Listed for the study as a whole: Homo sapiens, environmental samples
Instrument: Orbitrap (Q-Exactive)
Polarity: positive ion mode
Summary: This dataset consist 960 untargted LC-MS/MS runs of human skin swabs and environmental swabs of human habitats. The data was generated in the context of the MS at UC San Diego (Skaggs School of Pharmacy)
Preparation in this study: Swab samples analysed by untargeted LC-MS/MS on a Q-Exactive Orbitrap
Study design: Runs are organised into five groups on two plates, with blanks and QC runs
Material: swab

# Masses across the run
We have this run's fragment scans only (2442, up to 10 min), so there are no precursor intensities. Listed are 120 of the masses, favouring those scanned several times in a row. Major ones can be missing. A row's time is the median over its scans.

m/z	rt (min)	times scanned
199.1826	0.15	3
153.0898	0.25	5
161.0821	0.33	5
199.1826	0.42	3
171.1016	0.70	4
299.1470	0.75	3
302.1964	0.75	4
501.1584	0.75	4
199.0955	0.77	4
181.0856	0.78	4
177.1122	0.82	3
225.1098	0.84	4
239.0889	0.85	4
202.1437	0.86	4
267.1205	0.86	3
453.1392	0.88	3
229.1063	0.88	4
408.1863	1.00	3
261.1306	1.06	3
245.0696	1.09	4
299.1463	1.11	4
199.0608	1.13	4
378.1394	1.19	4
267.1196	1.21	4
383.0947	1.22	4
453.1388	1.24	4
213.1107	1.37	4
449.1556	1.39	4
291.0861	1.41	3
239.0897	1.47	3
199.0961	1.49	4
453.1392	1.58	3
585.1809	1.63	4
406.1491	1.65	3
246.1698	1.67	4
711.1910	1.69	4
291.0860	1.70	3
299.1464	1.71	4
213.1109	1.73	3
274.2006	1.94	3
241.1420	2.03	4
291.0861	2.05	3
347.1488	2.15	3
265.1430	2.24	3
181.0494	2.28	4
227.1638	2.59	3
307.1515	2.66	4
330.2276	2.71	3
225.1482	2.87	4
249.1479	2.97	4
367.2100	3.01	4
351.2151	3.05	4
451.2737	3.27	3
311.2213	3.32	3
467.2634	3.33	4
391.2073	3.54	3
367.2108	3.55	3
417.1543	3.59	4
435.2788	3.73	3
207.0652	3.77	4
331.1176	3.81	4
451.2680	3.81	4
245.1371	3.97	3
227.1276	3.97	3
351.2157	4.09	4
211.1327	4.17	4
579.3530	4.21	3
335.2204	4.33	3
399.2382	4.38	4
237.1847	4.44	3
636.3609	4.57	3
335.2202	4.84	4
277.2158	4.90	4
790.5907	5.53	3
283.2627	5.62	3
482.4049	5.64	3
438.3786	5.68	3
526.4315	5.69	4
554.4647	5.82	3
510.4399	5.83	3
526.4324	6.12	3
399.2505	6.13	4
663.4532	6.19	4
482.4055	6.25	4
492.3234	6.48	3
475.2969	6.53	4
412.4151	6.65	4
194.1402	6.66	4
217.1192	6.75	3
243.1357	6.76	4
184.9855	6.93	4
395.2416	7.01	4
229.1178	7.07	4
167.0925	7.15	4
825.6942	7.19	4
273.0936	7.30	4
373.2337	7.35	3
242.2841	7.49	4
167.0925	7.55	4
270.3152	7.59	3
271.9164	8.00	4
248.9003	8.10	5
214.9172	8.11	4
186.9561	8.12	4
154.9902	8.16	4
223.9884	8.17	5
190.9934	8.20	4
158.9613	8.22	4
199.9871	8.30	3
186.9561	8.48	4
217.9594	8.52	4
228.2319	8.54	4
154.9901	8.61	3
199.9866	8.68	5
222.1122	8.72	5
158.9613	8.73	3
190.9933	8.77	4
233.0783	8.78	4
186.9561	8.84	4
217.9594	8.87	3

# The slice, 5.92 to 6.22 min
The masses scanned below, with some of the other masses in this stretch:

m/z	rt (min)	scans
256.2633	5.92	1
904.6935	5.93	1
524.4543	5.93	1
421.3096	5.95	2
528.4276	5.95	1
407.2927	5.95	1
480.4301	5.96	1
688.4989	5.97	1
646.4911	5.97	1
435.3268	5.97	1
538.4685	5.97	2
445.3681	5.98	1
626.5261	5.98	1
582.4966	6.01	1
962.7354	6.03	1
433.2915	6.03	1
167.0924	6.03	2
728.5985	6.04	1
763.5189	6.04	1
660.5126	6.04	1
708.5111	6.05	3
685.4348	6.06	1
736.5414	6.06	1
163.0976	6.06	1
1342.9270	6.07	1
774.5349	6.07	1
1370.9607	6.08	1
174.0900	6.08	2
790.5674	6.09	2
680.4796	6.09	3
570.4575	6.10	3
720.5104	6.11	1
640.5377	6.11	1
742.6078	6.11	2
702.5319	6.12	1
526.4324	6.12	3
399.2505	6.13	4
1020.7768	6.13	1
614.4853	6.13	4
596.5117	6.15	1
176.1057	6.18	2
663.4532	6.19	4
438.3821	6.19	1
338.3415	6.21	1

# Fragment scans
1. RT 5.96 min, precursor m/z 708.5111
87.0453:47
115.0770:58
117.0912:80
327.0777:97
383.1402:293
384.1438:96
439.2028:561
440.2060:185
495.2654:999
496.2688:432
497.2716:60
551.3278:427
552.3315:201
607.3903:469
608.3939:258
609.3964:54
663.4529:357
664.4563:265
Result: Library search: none. No formula scored well. Losses from the precursor: C2H7N to 663.4529. Small ions: 117.0912 C6H13O2+.

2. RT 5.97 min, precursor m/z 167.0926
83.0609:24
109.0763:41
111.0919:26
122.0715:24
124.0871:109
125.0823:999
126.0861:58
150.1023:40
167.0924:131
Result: The ion is C7H11N4O+. (p = 0.98). Likely class: Organonitrogen compounds.
Fragment ions: 109.0763 = C6H9N2+ loss of CH2N2O | 124.0871 = C6H10N3+ loss of HNCO | 125.0823 = C5H9N4+ loss of C2H2O | 167.0924 = C7H11N4O+ (precursor)

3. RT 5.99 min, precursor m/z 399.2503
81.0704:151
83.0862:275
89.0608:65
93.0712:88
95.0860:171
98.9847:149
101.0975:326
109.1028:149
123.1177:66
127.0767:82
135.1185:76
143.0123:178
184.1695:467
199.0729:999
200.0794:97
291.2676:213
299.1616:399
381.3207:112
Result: [M+H]+ of C18H39O7P; best candidate, uncertain: Tri(butoxyethyl)phosphate, CCCCOCCOP(=O)(OCCOCCCC)OCCOCCCC. (p = 0.58). Likely class: Organic phosphoric acids and derivatives.
Candidates for C18H39O7P [M+H]+, with the chance of each: Tri(butoxyethyl)phosphate, CCCCOCCOP(=O)(OCCOCCCC)OCCOCCCC: 58% | tris[1-(2-methylpropoxy)ethyl] phosphate, CC(C)COC(C)OP(=O)(OC(C)OCC(C)C)OC(C)OCC(C)C: 4% | something else: 38%
Fragment ions: 81.0704 = C6H9+ | 83.0862 = C6H11+ | 95.0860 = C7H11+ | 98.9847 = H4O4P+ | 123.1177 = C9H15+ | 199.0729 = C6H16O5P+ | 299.1616 = C12H28O6P+

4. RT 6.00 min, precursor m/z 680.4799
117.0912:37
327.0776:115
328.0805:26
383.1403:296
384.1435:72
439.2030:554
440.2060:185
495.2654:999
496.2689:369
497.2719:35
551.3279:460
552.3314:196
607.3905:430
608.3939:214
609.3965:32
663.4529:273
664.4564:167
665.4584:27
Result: Likely Tris(2,4-di-tert-butylphenyl)phosphate, CC(C)(C)c1ccc(OP(=O)(Oc2ccc(C(C)(C)C)cc2C(C)(C)C)Oc2ccc(C(C)(C)C)cc2C(C)(C)C)c(C(C)(C)C)c1 (C42H63O4P, [M+NH4]+). (p = 0.85). Likely class: Organic phosphoric acids and derivatives.
Candidates for C42H63O4P [M+NH4]+, with the chance of each: Tris(2,4-di-tert-butylphenyl)phosphate, CC(C)(C)c1ccc(OP(=O)(Oc2ccc(C(C)(C)C)cc2C(C)(C)C)Oc2ccc(C(C)(C)C)cc2C(C)(C)C)c(C(C)(C)C)c1: 85% | something else: 15%
Fragment ions: 327.0776 = C18H16O4P+ | 383.1403 = C22H24O4P+ | 439.2030 = C26H32O4P+ | 495.2654 = C30H40O4P+ | 551.3279 = C34H48O4P+ | 607.3905 = C38H56O4P+ loss of C4H11N | 663.4529 = C42H64O4P+ loss of NH3

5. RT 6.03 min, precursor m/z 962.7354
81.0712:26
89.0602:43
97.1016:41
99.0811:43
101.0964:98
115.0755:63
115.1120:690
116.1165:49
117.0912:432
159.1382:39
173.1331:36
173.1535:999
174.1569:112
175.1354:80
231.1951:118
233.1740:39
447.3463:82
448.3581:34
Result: Tentative composition C49H104NO16+. (p = 0.50).
Candidates for C49H100O16 [M+NH4]+, with the chance of each: CCCCOCC(C)OCC(C)OCC(C)OCC(C)OCC(C)OCC(C)OCC(C)OCC(C)OCC(C)OCC(C)OCC(C)OCC(C)OCC(C)OCC(C)OCC(C)O (in silico): 13% | something else: 87%
Fragment ions: 89.0602 = C4H9O2+ | 97.1016 = C7H13+ | 99.0811 = C6H11O+ | 101.0964 = C6H13O+ | 115.0755 = C6H11O2+ | 115.1120 = C7H15O+ | 117.0912 = C6H13O2+ | 173.1535 = C10H21O2+ | 231.1951 = C13H27O3+ | 447.3463 = C28H47O4+

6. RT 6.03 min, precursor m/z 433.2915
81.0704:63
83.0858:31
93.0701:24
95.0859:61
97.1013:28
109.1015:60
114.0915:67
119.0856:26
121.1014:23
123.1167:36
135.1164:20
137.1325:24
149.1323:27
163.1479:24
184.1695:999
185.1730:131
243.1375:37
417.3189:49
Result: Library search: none. No formula scored well. Small ions: 114.0915 C6H12NO+, 109.1015 C8H13+, 95.0859 C7H11+, 81.0704 C6H9+.

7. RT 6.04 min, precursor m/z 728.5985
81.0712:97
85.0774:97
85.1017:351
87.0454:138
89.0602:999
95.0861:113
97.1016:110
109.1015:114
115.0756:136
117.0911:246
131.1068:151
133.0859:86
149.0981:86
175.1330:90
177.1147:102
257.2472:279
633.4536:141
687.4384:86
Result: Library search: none. Ranked ion formulas (unconfirmed): C49H78NO3+, score 0.09. Small ions: 131.1068 C7H15O2+, 117.0911 C6H13O2+, 115.0756 C6H11O2+, 109.1015 C8H13+, 97.1016 C7H13+, 95.0861 C7H11+, 89.0602 C4H9O2+, 85.1017 C6H13+. Possible markers: 89.0602 (polyethylene glycol unit).

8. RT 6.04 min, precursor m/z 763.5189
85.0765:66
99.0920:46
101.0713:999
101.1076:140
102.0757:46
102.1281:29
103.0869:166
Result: Tentative composition C40H75O13+. This ion alone may not settle the call. Much of the strong signal is not assigned to this ion.

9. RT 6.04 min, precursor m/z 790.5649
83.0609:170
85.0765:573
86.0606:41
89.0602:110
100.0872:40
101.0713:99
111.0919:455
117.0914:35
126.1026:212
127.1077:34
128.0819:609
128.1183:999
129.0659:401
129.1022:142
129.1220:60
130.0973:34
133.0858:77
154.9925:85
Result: Tentative composition C40H81NNaO12+. This ion alone may not settle the call.

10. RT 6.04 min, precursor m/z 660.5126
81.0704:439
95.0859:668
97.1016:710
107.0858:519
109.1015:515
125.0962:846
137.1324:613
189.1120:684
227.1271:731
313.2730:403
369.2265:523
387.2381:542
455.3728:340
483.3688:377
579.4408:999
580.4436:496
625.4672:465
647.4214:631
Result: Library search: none. No formula scored well. Small ions: 137.1324 C10H17+, 109.1015 C8H13+, 107.0858 C8H11+, 97.1016 C7H13+, 95.0859 C7H11+, 81.0704 C6H9+.

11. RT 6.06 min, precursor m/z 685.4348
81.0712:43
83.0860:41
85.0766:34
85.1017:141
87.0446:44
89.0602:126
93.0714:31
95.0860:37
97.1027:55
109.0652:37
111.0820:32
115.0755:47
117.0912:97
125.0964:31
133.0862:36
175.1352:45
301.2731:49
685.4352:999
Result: Appears at about the same time as scan 4, and together they fit one molecule, C42H63O4P, as [M+NH4]+ there and [M+Na]+ here. That would make the ion C42H63NaO4P+.

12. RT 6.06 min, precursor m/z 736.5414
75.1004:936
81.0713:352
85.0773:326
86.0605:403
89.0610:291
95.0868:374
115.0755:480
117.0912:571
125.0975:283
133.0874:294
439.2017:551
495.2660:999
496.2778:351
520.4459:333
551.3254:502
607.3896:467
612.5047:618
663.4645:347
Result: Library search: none. No formula scored well. Small ions: 117.0912 C6H13O2+, 115.0755 C6H11O2+, 86.0605 C4H8NO+.

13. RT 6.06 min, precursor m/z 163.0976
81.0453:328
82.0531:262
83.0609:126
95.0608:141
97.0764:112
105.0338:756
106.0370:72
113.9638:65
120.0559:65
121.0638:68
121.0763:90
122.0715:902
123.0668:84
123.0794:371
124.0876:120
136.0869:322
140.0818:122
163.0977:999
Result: The ion is C8H11N4+. (p = 1.00).
Fragment ions: 81.0453 = C4H5N2+ loss of C4H6N2 | 83.0609 = C4H7N2+ loss of C4H4N2 | 95.0608 = C5H7N2+ loss of C3H4N2 | 97.0764 = C5H9N2+ loss of C3H2N2 | 120.0559 = C6H6N3+ loss of C2H5N | 121.0763 = C7H9N2+ loss of CH2N2 | 122.0715 = C6H8N3+ loss of C2H3N | 124.0876 = C6H10N3+ loss of C2HN | 136.0869 = C7H10N3+ loss of HCN | 163.0977 = C8H11N4+ (precursor)

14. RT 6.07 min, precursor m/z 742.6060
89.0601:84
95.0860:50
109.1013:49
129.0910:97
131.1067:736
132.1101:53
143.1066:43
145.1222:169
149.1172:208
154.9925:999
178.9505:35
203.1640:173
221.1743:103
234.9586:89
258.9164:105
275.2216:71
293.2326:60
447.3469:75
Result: Tentative composition C39H84NO11+. This scan alone may not settle the call. (p = 0.66).
Fragment ions: 95.0860 = C7H11+ | 109.1013 = C8H13+ | 129.0910 = C7H13O2+ | 131.1067 = C7H15O2+ | 143.1066 = C8H15O2+ | 145.1222 = C8H17O2+ | 149.1172 = C7H17O3+ | 203.1640 = C11H23O3+ | 221.1743 = C11H25O4+ | 275.2216 = C15H31O4+ | 293.2326 = C15H33O5+

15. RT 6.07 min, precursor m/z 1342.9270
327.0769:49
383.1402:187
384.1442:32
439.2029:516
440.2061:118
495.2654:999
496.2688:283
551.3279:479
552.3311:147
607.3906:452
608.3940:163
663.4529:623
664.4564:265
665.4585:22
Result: Comes out with scan 4, and the two masses fit one molecule, C42H63O4P, as [M+NH4]+ there and [2M+NH4]+ here. So this ion is probably C84H130NO8P2+.

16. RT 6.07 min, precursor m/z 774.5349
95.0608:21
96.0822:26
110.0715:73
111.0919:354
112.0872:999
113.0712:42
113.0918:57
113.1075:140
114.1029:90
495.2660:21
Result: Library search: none. No formula scored well. Small ions: 114.1029 C5H12N3+, 113.1075 C6H13N2+, 112.0872 C5H10N3+, 111.0919 C6H11N2+, 110.0715 C5H8N3+.

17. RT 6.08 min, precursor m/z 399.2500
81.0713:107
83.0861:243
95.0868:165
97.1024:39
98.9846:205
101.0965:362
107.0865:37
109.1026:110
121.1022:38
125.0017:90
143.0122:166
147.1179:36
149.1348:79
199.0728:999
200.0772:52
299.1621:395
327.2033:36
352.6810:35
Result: [M+H]+ of C18H39O7P: Tri(butoxyethyl)phosphate, CCCCOCCOP(=O)(OCCOCCCC)OCCOCCCC. (p = 0.91). Likely class: Organic phosphoric acids and derivatives.
Candidates for C18H39O7P [M+H]+, with the chance of each: Tri(butoxyethyl)phosphate, CCCCOCCOP(=O)(OCCOCCCC)OCCOCCCC: 91% | something else: 9%
Fragment ions: 83.0861 = C6H11+ | 98.9846 = H4O4P+ | 101.0965 = C6H13O+ (*CCOCCCC) | 199.0728 = C6H16O5P+ | 299.1621 = C12H28O6P+ (*OP(=O)(OCCOCCCC)OCCOCCCC)

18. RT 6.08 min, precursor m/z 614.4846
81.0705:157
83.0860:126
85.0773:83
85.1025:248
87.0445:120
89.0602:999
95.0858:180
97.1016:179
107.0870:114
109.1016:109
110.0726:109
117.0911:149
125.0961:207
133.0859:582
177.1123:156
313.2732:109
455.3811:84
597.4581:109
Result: C31H68NO10+; most likely C31H64O10 as [M+NH4]+. No structure assigned. This scan alone may not settle the call. (p = 0.90).
Candidates for C31H64O10 [M+NH4]+, with the chance of each: CCCCCCCCCCCCCOCCOCCOCCOCCOCCOCCOCCOCCOCCO: 38% | CC(C)CCCCCCCCCCOCCOCCOCCOCCOCCOCCOCCOCCOCCO: 10% | something else: 52%
Fragment ions: 81.0705 = C6H9+ | 83.0860 = C6H11+ | 87.0445 = C4H7O2+ | 89.0602 = C4H9O2+ | 95.0858 = C7H11+ | 97.1016 = C7H13+ | 109.1016 = C8H13+ | 117.0911 = C6H13O2+ | 177.1123 = C8H17O4+ | 313.2732 = C19H37O3+ | 597.4581 = C31H65O10+ loss of NH3

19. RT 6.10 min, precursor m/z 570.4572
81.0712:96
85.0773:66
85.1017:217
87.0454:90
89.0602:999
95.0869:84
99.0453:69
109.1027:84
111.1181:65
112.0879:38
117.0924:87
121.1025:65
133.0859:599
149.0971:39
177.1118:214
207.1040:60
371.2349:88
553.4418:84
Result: C29H64NO9+; most likely C29H60O9 as [M+NH4]+. No structure assigned. (p = 0.88). Likely class: Organooxygen compounds. This scan alone may not settle the call.
Candidates for C29H60O9 [M+NH4]+, with the chance of each: CCCCCCCCCCCC(C)OCCOCCOCCOCCOCCOCCOCCOCCO: 21% | CCCCCCCCCCCCCOCCOCCOCCOCCOCCOCCOCCOCCO: 11% | CCCCCCCCCCC(CC)OCCOCCOCCOCCOCCOCCOCCOCCO (in silico): 3% | CCCCCCC(CCCCCC)OCCOCCOCCOCCOCCOCCOCCOCCO (in silico): 3% | something else: 62%
Fragment ions: 85.1017 = C6H13+ | 89.0602 = C4H9O2+ | 177.1118 = C8H17O4+

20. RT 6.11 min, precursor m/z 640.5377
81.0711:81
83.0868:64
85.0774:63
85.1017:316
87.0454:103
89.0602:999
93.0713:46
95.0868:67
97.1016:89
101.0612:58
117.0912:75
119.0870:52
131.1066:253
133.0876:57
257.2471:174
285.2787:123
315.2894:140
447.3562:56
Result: C34H74NO9+; most likely C34H70O9 as [M+NH4]+. No structure assigned. (p = 0.94). Likely class: Organooxygen compounds.
Candidates for C34H70O9 [M+NH4]+, with the chance of each: CCCCCCCCCCCCOCC(C)OCC(C)OCC(C)OCC(C)OCC(C)OCC(C)OCCOCCO: 10% | something else: 90%
Fragment ions: 85.1017 = C6H13+ | 97.1016 = C7H13+ | 117.0912 = C6H13O2+ | 131.1066 = C7H15O2+ | 257.2471 = C16H33O2+ | 285.2787 = C18H37O2+ | 315.2894 = C19H39O3+

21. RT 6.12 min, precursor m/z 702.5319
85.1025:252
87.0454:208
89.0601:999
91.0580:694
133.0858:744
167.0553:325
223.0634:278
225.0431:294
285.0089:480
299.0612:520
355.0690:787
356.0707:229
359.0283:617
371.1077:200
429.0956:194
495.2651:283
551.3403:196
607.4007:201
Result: Tentative composition C35H76NO12+.

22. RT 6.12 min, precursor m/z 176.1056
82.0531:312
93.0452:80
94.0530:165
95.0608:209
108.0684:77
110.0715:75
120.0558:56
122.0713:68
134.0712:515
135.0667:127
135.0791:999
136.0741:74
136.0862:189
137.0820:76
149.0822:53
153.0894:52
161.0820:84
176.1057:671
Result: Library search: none. No formula scored well. Small ions: 161.0820 C8H9N4+, 149.0822 C7H9N4+, 137.0820 C6H9N4+, 134.0712 C7H8N3+, 122.0713 C6H8N3+, 120.0558 C6H6N3+, 110.0715 C5H8N3+.

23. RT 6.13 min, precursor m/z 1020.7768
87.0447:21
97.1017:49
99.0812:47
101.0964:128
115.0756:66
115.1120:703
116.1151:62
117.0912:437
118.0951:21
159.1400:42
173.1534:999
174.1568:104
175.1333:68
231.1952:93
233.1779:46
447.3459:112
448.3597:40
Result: Tentative composition C52H110NO17+. (p = 0.64).
Candidates for C52H106O17 [M+NH4]+, with the chance of each: CCCCOCC(C)OCC(C)OCC(C)OCC(C)OCC(C)OCC(C)OCC(C)OCC(C)OCC(C)OCC(C)OCC(C)OCC(C)OCC(C)OCC(C)OCC(C)OCC(C)O: 48% | something else: 52%
Fragment ions: 97.1017 = C7H13+ | 99.0812 = C6H11O+ | 101.0964 = C6H13O+ | 115.0756 = C6H11O2+ | 115.1120 = C7H15O+ | 117.0912 = C6H13O2+ | 173.1534 = C10H21O2+ | 175.1333 = C9H19O3+ | 231.1952 = C13H27O3+ | 447.3459 = C28H47O4+

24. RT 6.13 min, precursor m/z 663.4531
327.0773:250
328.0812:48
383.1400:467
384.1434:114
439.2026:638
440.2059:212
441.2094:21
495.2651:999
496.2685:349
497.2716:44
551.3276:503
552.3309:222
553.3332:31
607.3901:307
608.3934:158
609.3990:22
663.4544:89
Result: [M+H]+, C42H63O4P, CC(C)(C)c1ccc(OP(=O)(Oc2ccc(C(C)(C)C)cc2C(C)(C)C)Oc2ccc(C(C)(C)C)cc2C(C)(C)C)c(C(C)(C)C)c1, Tris(2,4-di-tert-butylphenyl)phosphate [level 2]. Compound class: Organic phosphoric acids and derivatives.
Fragment ions: 327.0773 = C18H16O4P+ | 383.1400 = C22H24O4P+ | 439.2026 = C26H32O4P+ | 495.2651 = C30H40O4P+ | 551.3276 = C34H48O4P+ | 607.3901 = C38H56O4P+ loss of C4H8 | 663.4544 = C42H64O4P+ (precursor)

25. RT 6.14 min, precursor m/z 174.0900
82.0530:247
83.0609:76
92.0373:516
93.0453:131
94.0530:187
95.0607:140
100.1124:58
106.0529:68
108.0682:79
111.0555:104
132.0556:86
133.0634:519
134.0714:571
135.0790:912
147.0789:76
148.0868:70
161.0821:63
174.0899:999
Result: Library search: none. No formula scored well. Small ions: 161.0821 C8H9N4+, 134.0714 C7H8N3+, 132.0556 C7H6N3+.

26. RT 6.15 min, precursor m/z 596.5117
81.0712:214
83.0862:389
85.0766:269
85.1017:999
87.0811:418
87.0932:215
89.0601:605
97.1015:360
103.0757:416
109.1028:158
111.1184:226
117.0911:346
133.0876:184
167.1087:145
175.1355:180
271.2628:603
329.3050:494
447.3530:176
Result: C32H70NO8+; most likely C32H66O8 as [M+NH4]+. No structure assigned. (p = 0.91). Likely class: Organooxygen compounds.
Fragment ions: 83.0862 = C6H11+ | 85.1017 = C6H13+ | 87.0811 = C5H11O+ | 97.1015 = C7H13+ | 103.0757 = C5H11O2+ | 117.0911 = C6H13O2+ | 175.1355 = C12H17N+• | 271.2628 = C17H35O2+

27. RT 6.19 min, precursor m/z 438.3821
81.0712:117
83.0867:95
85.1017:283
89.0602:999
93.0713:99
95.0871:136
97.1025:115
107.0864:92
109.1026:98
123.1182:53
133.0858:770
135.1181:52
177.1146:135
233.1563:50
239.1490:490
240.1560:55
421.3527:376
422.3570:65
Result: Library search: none. No formula scored well. Small ions: 89.0602 C4H9O2+, 85.1017 C6H13+. Possible markers: 89.0602 (polyethylene glycol unit).

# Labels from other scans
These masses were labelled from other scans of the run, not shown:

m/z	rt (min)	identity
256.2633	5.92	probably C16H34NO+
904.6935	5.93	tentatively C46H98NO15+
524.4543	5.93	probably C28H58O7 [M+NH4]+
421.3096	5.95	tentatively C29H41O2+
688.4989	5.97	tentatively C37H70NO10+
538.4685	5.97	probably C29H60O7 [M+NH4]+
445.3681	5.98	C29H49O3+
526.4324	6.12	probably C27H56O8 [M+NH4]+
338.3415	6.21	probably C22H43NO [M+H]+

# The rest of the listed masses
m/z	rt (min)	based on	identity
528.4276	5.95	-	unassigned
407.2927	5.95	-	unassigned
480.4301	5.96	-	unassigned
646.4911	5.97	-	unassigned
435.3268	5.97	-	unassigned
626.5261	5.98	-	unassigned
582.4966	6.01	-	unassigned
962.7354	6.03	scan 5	tentatively C49H104NO16+
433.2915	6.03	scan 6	unassigned
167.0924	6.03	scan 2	C7H11N4O+
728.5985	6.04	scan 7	unassigned
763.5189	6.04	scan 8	tentatively C40H75O13+ (the spectrum may be mixed)
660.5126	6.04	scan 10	unassigned
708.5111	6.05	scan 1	unassigned
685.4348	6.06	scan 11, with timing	probably [M+Na]+ of the molecule that gives 680.4796 (likely Tris(2,4-di-tert-butylphenyl)phosphate), usually a lab contaminant
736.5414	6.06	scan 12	unassigned
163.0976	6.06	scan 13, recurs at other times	C8H11N4+ (perhaps background, or a peak's tail)
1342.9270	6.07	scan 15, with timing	probably [2M+NH4]+ of the molecule that gives 680.4796 (likely Tris(2,4-di-tert-butylphenyl)phosphate), usually a lab contaminant
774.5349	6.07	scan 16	unassigned
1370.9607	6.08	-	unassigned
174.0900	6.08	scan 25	unassigned
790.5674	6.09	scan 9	tentatively C40H81NNaO12+
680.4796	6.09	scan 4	likely Tris(2,4-di-tert-butylphenyl)phosphate, C42H63O4P [M+NH4]+, usually a lab contaminant
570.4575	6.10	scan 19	probably C29H60O9 [M+NH4]+
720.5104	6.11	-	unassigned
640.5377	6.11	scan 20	probably C34H70O9 [M+NH4]+
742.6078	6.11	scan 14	tentatively C39H84NO11+
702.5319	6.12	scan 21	tentatively C35H76NO12+
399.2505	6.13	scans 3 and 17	Tri(butoxyethyl)phosphate, C18H39O7P [M+H]+, usually a lab contaminant
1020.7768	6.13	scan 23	tentatively C52H110NO17+
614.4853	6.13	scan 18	probably C31H64O10 [M+NH4]+
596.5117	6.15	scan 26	probably C32H66O8 [M+NH4]+
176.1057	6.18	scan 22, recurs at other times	unassigned (perhaps background, or a peak's tail)
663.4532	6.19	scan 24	putatively Tris(2,4-di-tert-butylphenyl)phosphate, C42H63O4P [M+H]+, usually a lab contaminant
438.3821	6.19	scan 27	unassigned

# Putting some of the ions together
- At 6.09 min, 3 masses probably come from one molecule, likely Tris(2,4-di-tert-butylphenyl)phosphate (C42H63O4P), usually a lab contaminant: 680.4796 [M+NH4]+, 685.4348 [M+Na]+ and 1342.9270 [2M+NH4]+.